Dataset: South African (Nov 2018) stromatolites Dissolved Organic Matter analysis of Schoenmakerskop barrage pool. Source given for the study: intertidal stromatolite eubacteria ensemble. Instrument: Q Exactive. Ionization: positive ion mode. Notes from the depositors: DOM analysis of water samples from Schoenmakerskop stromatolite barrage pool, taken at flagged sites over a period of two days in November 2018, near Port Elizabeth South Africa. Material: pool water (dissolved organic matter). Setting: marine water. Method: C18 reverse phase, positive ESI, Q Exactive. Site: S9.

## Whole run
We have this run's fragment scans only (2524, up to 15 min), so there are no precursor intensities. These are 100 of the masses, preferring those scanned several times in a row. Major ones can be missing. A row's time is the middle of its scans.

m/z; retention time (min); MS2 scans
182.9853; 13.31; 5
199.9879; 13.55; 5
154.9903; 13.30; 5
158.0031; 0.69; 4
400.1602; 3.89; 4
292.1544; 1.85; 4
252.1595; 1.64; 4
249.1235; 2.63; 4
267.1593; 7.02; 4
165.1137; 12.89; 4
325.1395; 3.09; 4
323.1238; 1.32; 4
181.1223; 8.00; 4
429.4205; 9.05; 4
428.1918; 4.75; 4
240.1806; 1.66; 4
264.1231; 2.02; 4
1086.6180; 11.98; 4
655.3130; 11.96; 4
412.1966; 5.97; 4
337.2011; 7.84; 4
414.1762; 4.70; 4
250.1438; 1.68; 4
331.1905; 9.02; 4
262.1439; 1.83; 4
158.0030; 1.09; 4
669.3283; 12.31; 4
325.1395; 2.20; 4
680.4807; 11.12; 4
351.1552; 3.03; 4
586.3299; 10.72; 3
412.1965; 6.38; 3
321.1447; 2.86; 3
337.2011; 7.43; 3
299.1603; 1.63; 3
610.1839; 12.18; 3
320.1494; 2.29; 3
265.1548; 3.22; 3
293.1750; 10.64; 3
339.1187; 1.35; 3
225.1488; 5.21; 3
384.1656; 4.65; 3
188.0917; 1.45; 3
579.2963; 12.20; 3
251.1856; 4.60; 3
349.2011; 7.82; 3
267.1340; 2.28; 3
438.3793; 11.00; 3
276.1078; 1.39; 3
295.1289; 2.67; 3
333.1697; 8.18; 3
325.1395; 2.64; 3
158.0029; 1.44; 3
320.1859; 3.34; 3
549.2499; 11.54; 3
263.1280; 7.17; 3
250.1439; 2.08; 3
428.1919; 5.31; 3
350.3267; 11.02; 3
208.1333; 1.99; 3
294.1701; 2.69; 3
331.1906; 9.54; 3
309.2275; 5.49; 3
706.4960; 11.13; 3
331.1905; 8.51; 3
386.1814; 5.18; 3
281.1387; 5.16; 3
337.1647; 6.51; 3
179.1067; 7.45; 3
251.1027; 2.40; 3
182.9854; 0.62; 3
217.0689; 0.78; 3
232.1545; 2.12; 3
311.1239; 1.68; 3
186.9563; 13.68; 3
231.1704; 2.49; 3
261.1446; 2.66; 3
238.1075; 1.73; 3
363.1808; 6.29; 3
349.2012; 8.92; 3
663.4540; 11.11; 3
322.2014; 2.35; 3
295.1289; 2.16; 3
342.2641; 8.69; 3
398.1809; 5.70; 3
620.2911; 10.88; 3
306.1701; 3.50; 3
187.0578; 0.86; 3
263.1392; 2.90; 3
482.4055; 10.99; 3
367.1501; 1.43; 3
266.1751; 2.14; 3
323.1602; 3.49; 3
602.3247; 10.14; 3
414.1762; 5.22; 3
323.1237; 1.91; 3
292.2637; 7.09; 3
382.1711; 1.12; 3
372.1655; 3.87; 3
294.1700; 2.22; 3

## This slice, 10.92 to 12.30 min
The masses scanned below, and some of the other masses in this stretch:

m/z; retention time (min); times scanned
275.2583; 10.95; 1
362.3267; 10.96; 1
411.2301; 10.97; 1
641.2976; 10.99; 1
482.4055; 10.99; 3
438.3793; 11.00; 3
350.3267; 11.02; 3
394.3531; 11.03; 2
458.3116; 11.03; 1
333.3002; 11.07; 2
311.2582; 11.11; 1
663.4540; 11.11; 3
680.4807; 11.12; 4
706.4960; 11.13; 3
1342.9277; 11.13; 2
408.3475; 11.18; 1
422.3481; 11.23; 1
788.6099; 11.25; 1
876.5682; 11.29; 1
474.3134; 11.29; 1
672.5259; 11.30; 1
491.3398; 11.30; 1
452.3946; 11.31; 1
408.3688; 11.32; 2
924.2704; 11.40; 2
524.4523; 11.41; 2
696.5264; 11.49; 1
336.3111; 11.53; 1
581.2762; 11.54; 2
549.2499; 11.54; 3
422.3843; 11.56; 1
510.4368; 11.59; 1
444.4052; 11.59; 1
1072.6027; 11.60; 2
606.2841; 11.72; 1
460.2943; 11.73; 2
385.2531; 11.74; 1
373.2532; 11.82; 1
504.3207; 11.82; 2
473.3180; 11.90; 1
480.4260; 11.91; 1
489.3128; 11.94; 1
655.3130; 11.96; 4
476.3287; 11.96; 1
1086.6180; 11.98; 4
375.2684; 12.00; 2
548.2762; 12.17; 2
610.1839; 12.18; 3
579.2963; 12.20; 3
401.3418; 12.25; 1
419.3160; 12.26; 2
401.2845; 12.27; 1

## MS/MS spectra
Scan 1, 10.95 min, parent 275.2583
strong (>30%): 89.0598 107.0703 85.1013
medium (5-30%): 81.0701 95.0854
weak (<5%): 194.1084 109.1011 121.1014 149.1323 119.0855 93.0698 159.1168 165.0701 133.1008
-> [M+H]+ of C16H34O3; probably 2-(2-dodecoxyethoxy)ethanol, CCCCCCCCCCCCOCCOCCO or a near isomer. (p = 0.74). Class: Organooxygen compounds.
Peaks: 81.0701 C6H9+ | 85.1013 C6H13+ | 95.0854 C7H11+ | 107.0703 C4H11O3+ | 109.1011 C8H13+

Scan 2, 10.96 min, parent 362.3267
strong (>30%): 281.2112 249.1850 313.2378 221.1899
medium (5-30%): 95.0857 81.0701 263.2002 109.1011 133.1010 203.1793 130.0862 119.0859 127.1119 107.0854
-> The ion is C20H44NO4+. This ion alone may not settle the call. Some main peaks are unassigned, so the spectrum may be mixed.

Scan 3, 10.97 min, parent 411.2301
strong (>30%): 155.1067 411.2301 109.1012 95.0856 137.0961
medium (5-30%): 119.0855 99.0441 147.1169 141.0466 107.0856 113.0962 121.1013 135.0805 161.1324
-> Fragments with one fitting formula: 161.1324 C12H17+, 155.1067 C9H15O2+, 147.1169 C11H15+, 137.0961 C9H13O+, 135.0805 C9H11O+, 121.1013 C9H13+, 119.0855 C9H11+, 113.0962 C7H13O+, 109.1012 C8H13+, 107.0856 C8H11+, 99.0441 C5H7O2+, 95.0856 C7H11+. Tentative formulas, best first: C23H36ClO4+ 0.08.

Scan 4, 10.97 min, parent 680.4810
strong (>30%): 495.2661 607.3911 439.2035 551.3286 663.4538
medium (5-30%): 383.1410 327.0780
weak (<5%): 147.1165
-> Likely Tris(2,4-di-tert-butylphenyl)phosphate, CC(C)(C)c1ccc(OP(=O)(Oc2ccc(C(C)(C)C)cc2C(C)(C)C)Oc2ccc(C(C)(C)C)cc2C(C)(C)C)c(C(C)(C)C)c1 (C42H63O4P, [M+NH4]+). (p = 0.84). Class: Organic phosphoric acids and derivatives.
Chance of each structure for C42H63O4P [M+NH4]+: Tris(2,4-di-tert-butylphenyl)phosphate, CC(C)(C)c1ccc(OP(=O)(Oc2ccc(C(C)(C)C)cc2C(C)(C)C)Oc2ccc(C(C)(C)C)cc2C(C)(C)C)c(C(C)(C)C)c1 (0.84) | other (0.16)
Peaks: 327.0780 C18H16O4P+ | 383.1410 C22H24O4P+ | 439.2035 C26H32O4P+ | 495.2661 C30H40O4P+ | 551.3286 C34H48O4P+ | 607.3911 C38H56O4P+ loss of C4H11N | 663.4538 C42H64O4P+ loss of NH3

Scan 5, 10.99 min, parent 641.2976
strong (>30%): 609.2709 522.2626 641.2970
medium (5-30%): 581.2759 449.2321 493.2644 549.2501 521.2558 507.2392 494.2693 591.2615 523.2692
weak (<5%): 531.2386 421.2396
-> C36H41N4O7+; most likely C36H40N4O7 as [M+H]+. No structure assigned. (p = 0.75).
Chance of each structure for C36H40N4O7 [M+H]+: CCC1c2cc3[nH]c4c(c3C)C(=O)C(O)(C(=O)OC)c4c3nc(cc4[nH]c(cc(n2)C1C)c(C(C)=O)c4C)C(C)C3CCC(=O)OC (0.06) | CCc1c(C)c2cc3[nH]c(cc4nc(c(C(=O)C(=O)OC)c5nc(cc1[nH]2)C(C)=C5C(=O)OC)C(CCC(=O)O)C4C)c(C)c3CC (in silico) (0.04) | other (0.90)
Peaks: 549.2501 C33H33N4O4+ loss of C3H8O3 | 581.2759 C34H37N4O5+ loss of C2H4O2 | 591.2615 C35H35N4O5+ | 609.2709 C35H37N4O6+ loss of CH4O | 641.2970 C36H41N4O7+ precursor

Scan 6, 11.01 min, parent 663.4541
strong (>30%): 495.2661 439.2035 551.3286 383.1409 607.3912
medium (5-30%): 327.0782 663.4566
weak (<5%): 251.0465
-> Comes out with scan 4, and together they fit one molecule, C42H63O4P, as [M+NH4]+ there and [M+H]+ here. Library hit: Tris(2,4-di-tert-butylphenyl)phosphate; C42H63O4P; [M+H]+; CC(C)(C)c1ccc(OP(=O)(Oc2ccc(C(C)(C)C)cc2C(C)(C)C)Oc2ccc(C(C)(C)C)cc2C(C)(C)C)c(C(C)(C)C)c1. Class: Organic phosphoric acids and derivatives.
Peaks: 383.1409 C22H24O4P+ | 439.2035 C26H32O4P+ | 495.2661 C30H40O4P+ | 551.3286 C34H48O4P+ | 607.3912 C38H56O4P+ loss of C4H8 | 663.4566 C42H64O4P+ precursor

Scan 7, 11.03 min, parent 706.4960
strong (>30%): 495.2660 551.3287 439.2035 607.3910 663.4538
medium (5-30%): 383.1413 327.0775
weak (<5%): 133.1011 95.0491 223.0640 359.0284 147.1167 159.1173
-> Tentative formulas, best first: C44H69NO4P+ 0.13.

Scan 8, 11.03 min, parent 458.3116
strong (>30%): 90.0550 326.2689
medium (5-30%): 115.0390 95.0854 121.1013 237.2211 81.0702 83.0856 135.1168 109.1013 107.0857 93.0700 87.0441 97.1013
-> The ion is C24H44NO7+. (p = 0.91).
Peaks: 81.0702 C6H9+ | 83.0856 C6H11+ | 87.0441 C4H7O2+ | 90.0550 C3H8NO2+ | 93.0700 C7H9+ | 95.0854 C7H11+ | 97.1013 C7H13+ | 107.0857 C8H11+ | 109.1013 C8H13+ | 115.0390 C5H7O3+ | 121.1013 C9H13+ | 135.1168 C10H15+ | 237.2211 C16H29O+ | 326.2689 C19H36NO3+

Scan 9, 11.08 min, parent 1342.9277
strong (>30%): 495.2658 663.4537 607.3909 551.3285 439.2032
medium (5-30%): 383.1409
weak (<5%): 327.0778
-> Comes out with scan 4, and the two masses fit one molecule, C42H63O4P, as [M+NH4]+ there and [2M+NH4]+ here. So this ion is probably C84H130NO8P2+.

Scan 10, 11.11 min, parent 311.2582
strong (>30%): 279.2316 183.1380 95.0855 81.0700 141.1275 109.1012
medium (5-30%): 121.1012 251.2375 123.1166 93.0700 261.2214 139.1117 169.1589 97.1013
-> Probably FA 18:2;O methyl ester, C19H34O3, as [M+H]+. (p = 0.80).
Peaks: 81.0700 C6H9+ | 93.0700 C7H9+ | 95.0855 C7H11+ | 97.1013 C7H13+ | 109.1012 C8H13+ | 121.1012 C9H13+ | 123.1166 C9H15+ | 139.1117 C9H15O+ | 141.1275 C9H17O+ | 169.1589 C11H21O+ | 183.1380 C11H19O2+ | 251.2375 C17H31O+ loss of C2H4O2 | 261.2214 C18H29O+ | 279.2316 C18H31O2+ loss of CH4O

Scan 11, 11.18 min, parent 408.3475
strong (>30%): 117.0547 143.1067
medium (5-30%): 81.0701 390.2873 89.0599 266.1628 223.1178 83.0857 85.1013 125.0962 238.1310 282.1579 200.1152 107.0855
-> C25H46NO3+; most likely C25H42O3 as [M+NH4]+. No structure assigned. (p = 0.82).
Peaks: 81.0701 C6H9+ | 83.0857 C6H11+ | 85.1013 C6H13+ | 107.0855 C8H11+ | 117.0547 C5H9O3+ | 125.0962 C8H13O+ | 143.1067 C8H15O2+

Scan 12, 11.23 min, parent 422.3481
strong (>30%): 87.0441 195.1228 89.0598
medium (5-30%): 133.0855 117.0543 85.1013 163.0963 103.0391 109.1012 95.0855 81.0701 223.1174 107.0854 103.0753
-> C22H48NO6+; most likely C22H44O6 as [M+NH4]+. No structure assigned. (p = 0.81).
Chance of each structure for C22H44O6 [M+NH4]+: methyl 2-[2-[2-(2-tridecoxyethoxy)ethoxy]ethoxy]acetate, CCCCCCCCCCCCCOCCOCCOCCOCC(=O)OC (0.07) | methyl 3-[2-[2-(2-dodecoxyethoxy)ethoxy]ethoxy]propanoate, CCCCCCCCCCCCOCCOCCOCCOCCC(=O)OC (0.05) | other (0.88)
Peaks: 81.0701 C6H9+ | 85.1013 C6H13+ | 87.0441 C4H7O2+ | 95.0855 C7H11+ | 103.0391 C4H7O3+ | 103.0753 C5H11O2+ | 107.0854 C8H11+ | 109.1012 C8H13+ | 117.0543 C5H9O3+ | 163.0963 C7H15O4+ | 195.1228 C8H19O5+ | 223.1174 C9H19O6+

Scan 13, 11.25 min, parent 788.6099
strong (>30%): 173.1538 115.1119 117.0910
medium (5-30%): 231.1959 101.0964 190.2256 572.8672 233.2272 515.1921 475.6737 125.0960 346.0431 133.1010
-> C40H86NO13+; most likely C40H82O13 as [M+NH4]+. No structure assigned. (p = 0.86). Class: Organooxygen compounds.
Chance of each structure for C40H82O13 [M+NH4]+: CCCCOCC(C)OCC(C)OCC(C)OCC(C)OCC(C)OCC(C)OCC(C)OCC(C)OCC(C)OCC(C)OCC(C)OCC(C)O (0.49) | CCCCOC(C)COC(C)COC(C)COC(C)COC(C)COC(C)COC(C)COC(C)COC(C)COC(C)COC(C)COC(C)CO (0.15) | other (0.36)
Peaks: 101.0964 C6H13O+ | 115.1119 C7H15O+ | 117.0910 C6H13O2+ | 125.0960 C8H13O+ | 133.1010 C10H13+ | 173.1538 C10H21O2+ | 231.1959 C13H27O3+ | 233.2272 C17H29+

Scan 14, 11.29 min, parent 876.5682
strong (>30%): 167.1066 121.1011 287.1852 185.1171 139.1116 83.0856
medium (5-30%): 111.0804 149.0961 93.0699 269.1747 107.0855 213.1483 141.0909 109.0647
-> Best ion formula, uncertain: C45H82NO15+. (p = 0.82).
Peaks: 83.0856 C6H11+ | 93.0699 C7H9+ | 107.0855 C8H11+ | 109.0647 C7H9O+ | 111.0804 C7H11O+ | 121.1011 C9H13+ | 139.1116 C9H15O+ | 141.0909 C8H13O2+ | 149.0961 C10H13O+ | 167.1066 C10H15O2+ | 185.1171 C10H17O3+ | 213.1483 C12H21O3+ | 269.1747 C15H25O4+ | 287.1852 C15H27O5+

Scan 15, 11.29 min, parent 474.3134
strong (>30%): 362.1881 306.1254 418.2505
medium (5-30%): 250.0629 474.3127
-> Best ion formula, uncertain: C28H45NO3P+. (p = 0.72). Class: Benzene and substituted derivatives.
Chance of each structure for C28H44NO3P [M+H]+: CC(C)(C)c1ccc(OP(N)(=O)Oc2ccc(C(C)(C)C)cc2C(C)(C)C)c(C(C)(C)C)c1 (in silico) (0.18) | other (0.82)
Peaks: 250.0629 C12H13NO3P+ | 306.1254 C16H21NO3P+ | 362.1881 C20H29NO3P+ | 418.2505 C24H37NO3P+ loss of C4H8 | 474.3127 C28H45NO3P+ precursor

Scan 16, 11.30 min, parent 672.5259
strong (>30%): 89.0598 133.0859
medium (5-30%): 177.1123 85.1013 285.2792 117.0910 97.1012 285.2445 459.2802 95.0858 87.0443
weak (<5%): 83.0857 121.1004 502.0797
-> Tentatively CCCCCCCCCCCCCCOCCOCCOCCOCCOCCOCCOCCOCCOCCOCCO or a related isomer (C34H70O11, [M+NH4]+). (p = 0.63). Class: Organooxygen compounds.
Peaks: 83.0857 C6H11+ | 85.1013 C6H13+ | 87.0443 C4H7O2+ | 89.0598 C4H9O2+ | 95.0858 C7H11+ | 97.1012 C7H13+ | 117.0910 C6H13O2+ | 121.1004 C9H13+ | 133.0859 C6H13O3+ | 177.1123 C8H17O4+ | 285.2792 C18H37O2+ | 459.2802 C20H43O11+

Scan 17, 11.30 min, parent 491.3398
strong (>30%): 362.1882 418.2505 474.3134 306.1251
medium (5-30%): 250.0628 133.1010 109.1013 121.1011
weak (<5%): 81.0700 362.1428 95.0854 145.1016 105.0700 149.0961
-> Best ion formula, uncertain: C28H48N2O3P+. This ion alone may not settle the call. (p = 0.71).
Peaks: 81.0700 C6H9+ | 95.0854 C7H11+ | 105.0700 C8H9+ | 109.1013 C8H13+ | 121.1011 C9H13+ | 133.1010 C10H13+ | 145.1016 C11H13+ | 250.0628 C12H13NO3P+ | 306.1251 C16H21NO3P+ | 362.1882 C20H29NO3P+ | 418.2505 C24H37NO3P+ loss of C4H11N | 474.3134 C28H45NO3P+ loss of NH3

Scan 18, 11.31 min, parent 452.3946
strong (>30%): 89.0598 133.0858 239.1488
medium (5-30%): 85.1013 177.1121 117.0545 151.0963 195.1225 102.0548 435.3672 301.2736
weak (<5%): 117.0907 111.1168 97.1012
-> [M+NH4]+ of C24H50O6; probably CCCCCCCCCCCCCCOCCOCCOCCOCCOCCO or a near isomer. (p = 0.72). Class: Organooxygen compounds.
Peaks: 85.1013 C6H13+ | 117.0545 C5H9O3+ | 117.0907 C6H13O2+ | 151.0963 C6H15O4+ | 195.1225 C8H19O5+ | 239.1488 C10H23O6+ | 435.3672 C24H51O6+ loss of NH3

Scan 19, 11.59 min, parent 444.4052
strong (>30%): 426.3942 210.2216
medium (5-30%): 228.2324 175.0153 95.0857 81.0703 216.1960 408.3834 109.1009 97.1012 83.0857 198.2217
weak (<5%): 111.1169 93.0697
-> Probably Cer 26:0;O3, C26H53NO4, as [M+H]+. (p = 0.75).
Peaks: 81.0703 C6H9+ | 83.0857 C6H11+ | 93.0697 C7H9+ | 95.0857 C7H11+ | 97.1012 C7H13+ | 109.1009 C8H13+ | 111.1169 C8H15+ | 198.2217 C13H28N+ | 210.2216 C14H28N+ | 216.1960 C12H26NO2+ | 228.2324 C14H30NO+ | 408.3834 C26H50NO2+ loss of 2 H2O | 426.3942 C26H52NO3+ loss of H2O

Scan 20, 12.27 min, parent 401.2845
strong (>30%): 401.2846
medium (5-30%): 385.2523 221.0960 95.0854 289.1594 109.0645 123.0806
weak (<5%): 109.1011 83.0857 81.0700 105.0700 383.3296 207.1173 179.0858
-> Tentative formulas, best first: C29H37O+ 0.86. Under C29H37O+: fragments: 385.2523 C28H33O+, 289.1594 C21H21O+, 221.0960 C16H13O+, 207.1173 C16H15+, 179.0858 C14H11+, 123.0806 C8H11O+, 109.1011 C8H13+, 109.0645 C7H9O+, 105.0700 C8H9+, 95.0854 C7H11+, 83.0857 C6H11+, 81.0700 C6H9+.

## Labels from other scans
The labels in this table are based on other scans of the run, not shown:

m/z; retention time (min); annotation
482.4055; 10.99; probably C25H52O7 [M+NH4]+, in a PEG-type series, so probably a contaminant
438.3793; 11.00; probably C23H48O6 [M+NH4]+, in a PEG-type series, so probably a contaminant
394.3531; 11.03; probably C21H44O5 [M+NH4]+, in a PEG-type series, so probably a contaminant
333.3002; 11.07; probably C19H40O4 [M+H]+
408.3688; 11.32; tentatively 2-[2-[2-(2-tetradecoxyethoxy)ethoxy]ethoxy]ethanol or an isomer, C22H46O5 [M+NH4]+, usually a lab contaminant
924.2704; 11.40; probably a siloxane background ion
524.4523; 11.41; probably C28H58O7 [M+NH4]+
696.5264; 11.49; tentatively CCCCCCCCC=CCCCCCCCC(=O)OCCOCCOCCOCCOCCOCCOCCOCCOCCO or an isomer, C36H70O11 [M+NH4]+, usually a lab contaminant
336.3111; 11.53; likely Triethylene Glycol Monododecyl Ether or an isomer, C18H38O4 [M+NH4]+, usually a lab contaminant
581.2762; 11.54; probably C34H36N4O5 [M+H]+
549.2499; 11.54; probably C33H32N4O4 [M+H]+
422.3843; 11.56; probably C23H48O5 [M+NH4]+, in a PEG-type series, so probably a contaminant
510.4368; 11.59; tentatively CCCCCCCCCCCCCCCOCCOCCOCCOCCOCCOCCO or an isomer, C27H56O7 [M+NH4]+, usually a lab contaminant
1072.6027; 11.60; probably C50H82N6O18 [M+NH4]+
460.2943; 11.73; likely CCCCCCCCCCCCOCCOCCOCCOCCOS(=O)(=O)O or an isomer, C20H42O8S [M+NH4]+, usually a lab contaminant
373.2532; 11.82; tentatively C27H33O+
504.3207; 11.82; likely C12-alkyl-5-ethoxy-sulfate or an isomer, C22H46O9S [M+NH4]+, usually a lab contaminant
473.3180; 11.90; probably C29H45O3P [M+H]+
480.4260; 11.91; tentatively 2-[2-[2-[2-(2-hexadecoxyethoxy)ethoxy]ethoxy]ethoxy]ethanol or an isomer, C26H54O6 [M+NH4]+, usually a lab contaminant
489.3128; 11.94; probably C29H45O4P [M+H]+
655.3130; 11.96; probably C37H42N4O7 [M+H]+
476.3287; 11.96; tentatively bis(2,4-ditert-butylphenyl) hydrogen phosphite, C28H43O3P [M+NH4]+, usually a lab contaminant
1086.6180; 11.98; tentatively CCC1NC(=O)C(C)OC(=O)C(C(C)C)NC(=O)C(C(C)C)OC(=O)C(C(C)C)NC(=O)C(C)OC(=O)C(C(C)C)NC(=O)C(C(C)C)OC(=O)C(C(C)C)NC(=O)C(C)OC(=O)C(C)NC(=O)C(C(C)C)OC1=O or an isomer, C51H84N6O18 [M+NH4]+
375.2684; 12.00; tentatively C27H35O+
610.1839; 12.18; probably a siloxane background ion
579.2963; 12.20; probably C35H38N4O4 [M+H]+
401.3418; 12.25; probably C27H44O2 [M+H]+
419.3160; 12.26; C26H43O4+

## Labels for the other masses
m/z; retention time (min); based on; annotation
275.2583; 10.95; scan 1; likely 2-(2-dodecoxyethoxy)ethanol or an isomer, C16H34O3 [M+H]+, usually a lab contaminant
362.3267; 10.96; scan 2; probably C20H44NO4+ (the spectrum may be mixed)
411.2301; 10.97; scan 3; unknown
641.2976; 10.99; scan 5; probably C36H40N4O7 [M+H]+
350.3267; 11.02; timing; probably [M+NH4]+ of the molecule that gives 333.3002 (C19H40O4)
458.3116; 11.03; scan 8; C24H44NO7+
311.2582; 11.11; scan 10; likely FA 18:2;O methyl ester, C19H34O3 [M+H]+
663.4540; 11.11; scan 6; putatively Tris(2,4-di-tert-butylphenyl)phosphate, C42H63O4P [M+H]+, usually a lab contaminant
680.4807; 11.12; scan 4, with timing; probably [M+NH4]+ of the molecule that gives 663.4540 (putatively Tris(2,4-di-tert-butylphenyl)phosphate), usually a lab contaminant
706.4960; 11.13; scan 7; unknown
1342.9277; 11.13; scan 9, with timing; probably [2M+NH4]+ of the molecule that gives 663.4540 (putatively Tris(2,4-di-tert-butylphenyl)phosphate), usually a lab contaminant
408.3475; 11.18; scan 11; probably C25H42O3 [M+NH4]+
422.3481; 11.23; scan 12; probably C22H44O6 [M+NH4]+
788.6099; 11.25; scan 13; probably C40H82O13 [M+NH4]+
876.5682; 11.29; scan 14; tentatively C45H82NO15+
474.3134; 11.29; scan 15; tentatively C28H45NO3P+
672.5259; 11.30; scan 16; tentatively CCCCCCCCCCCCCCOCCOCCOCCOCCOCCOCCOCCOCCOCCOCCO or an isomer, C34H70O11 [M+NH4]+, usually a lab contaminant
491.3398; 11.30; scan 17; tentatively C28H48N2O3P+
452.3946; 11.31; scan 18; likely CCCCCCCCCCCCCCOCCOCCOCCOCCOCCO or an isomer, C24H50O6 [M+NH4]+, usually a lab contaminant
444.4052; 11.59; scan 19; likely Cer 26:0;O3, C26H53NO4 [M+H]+
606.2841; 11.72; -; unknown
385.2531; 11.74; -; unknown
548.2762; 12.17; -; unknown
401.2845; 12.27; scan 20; unknown

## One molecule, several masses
- At 11.07 min, 2 masses probably come from one molecule, C19H40O4: 333.3002 [M+H]+ and 350.3267 [M+NH4]+.
- At 11.11 min, 3 masses probably come from one molecule, putatively Tris(2,4-di-tert-butylphenyl)phosphate (C42H63O4P), usually a lab contaminant: 663.4540 [M+H]+, 680.4807 [M+NH4]+ and 1342.9277 [2M+NH4]+.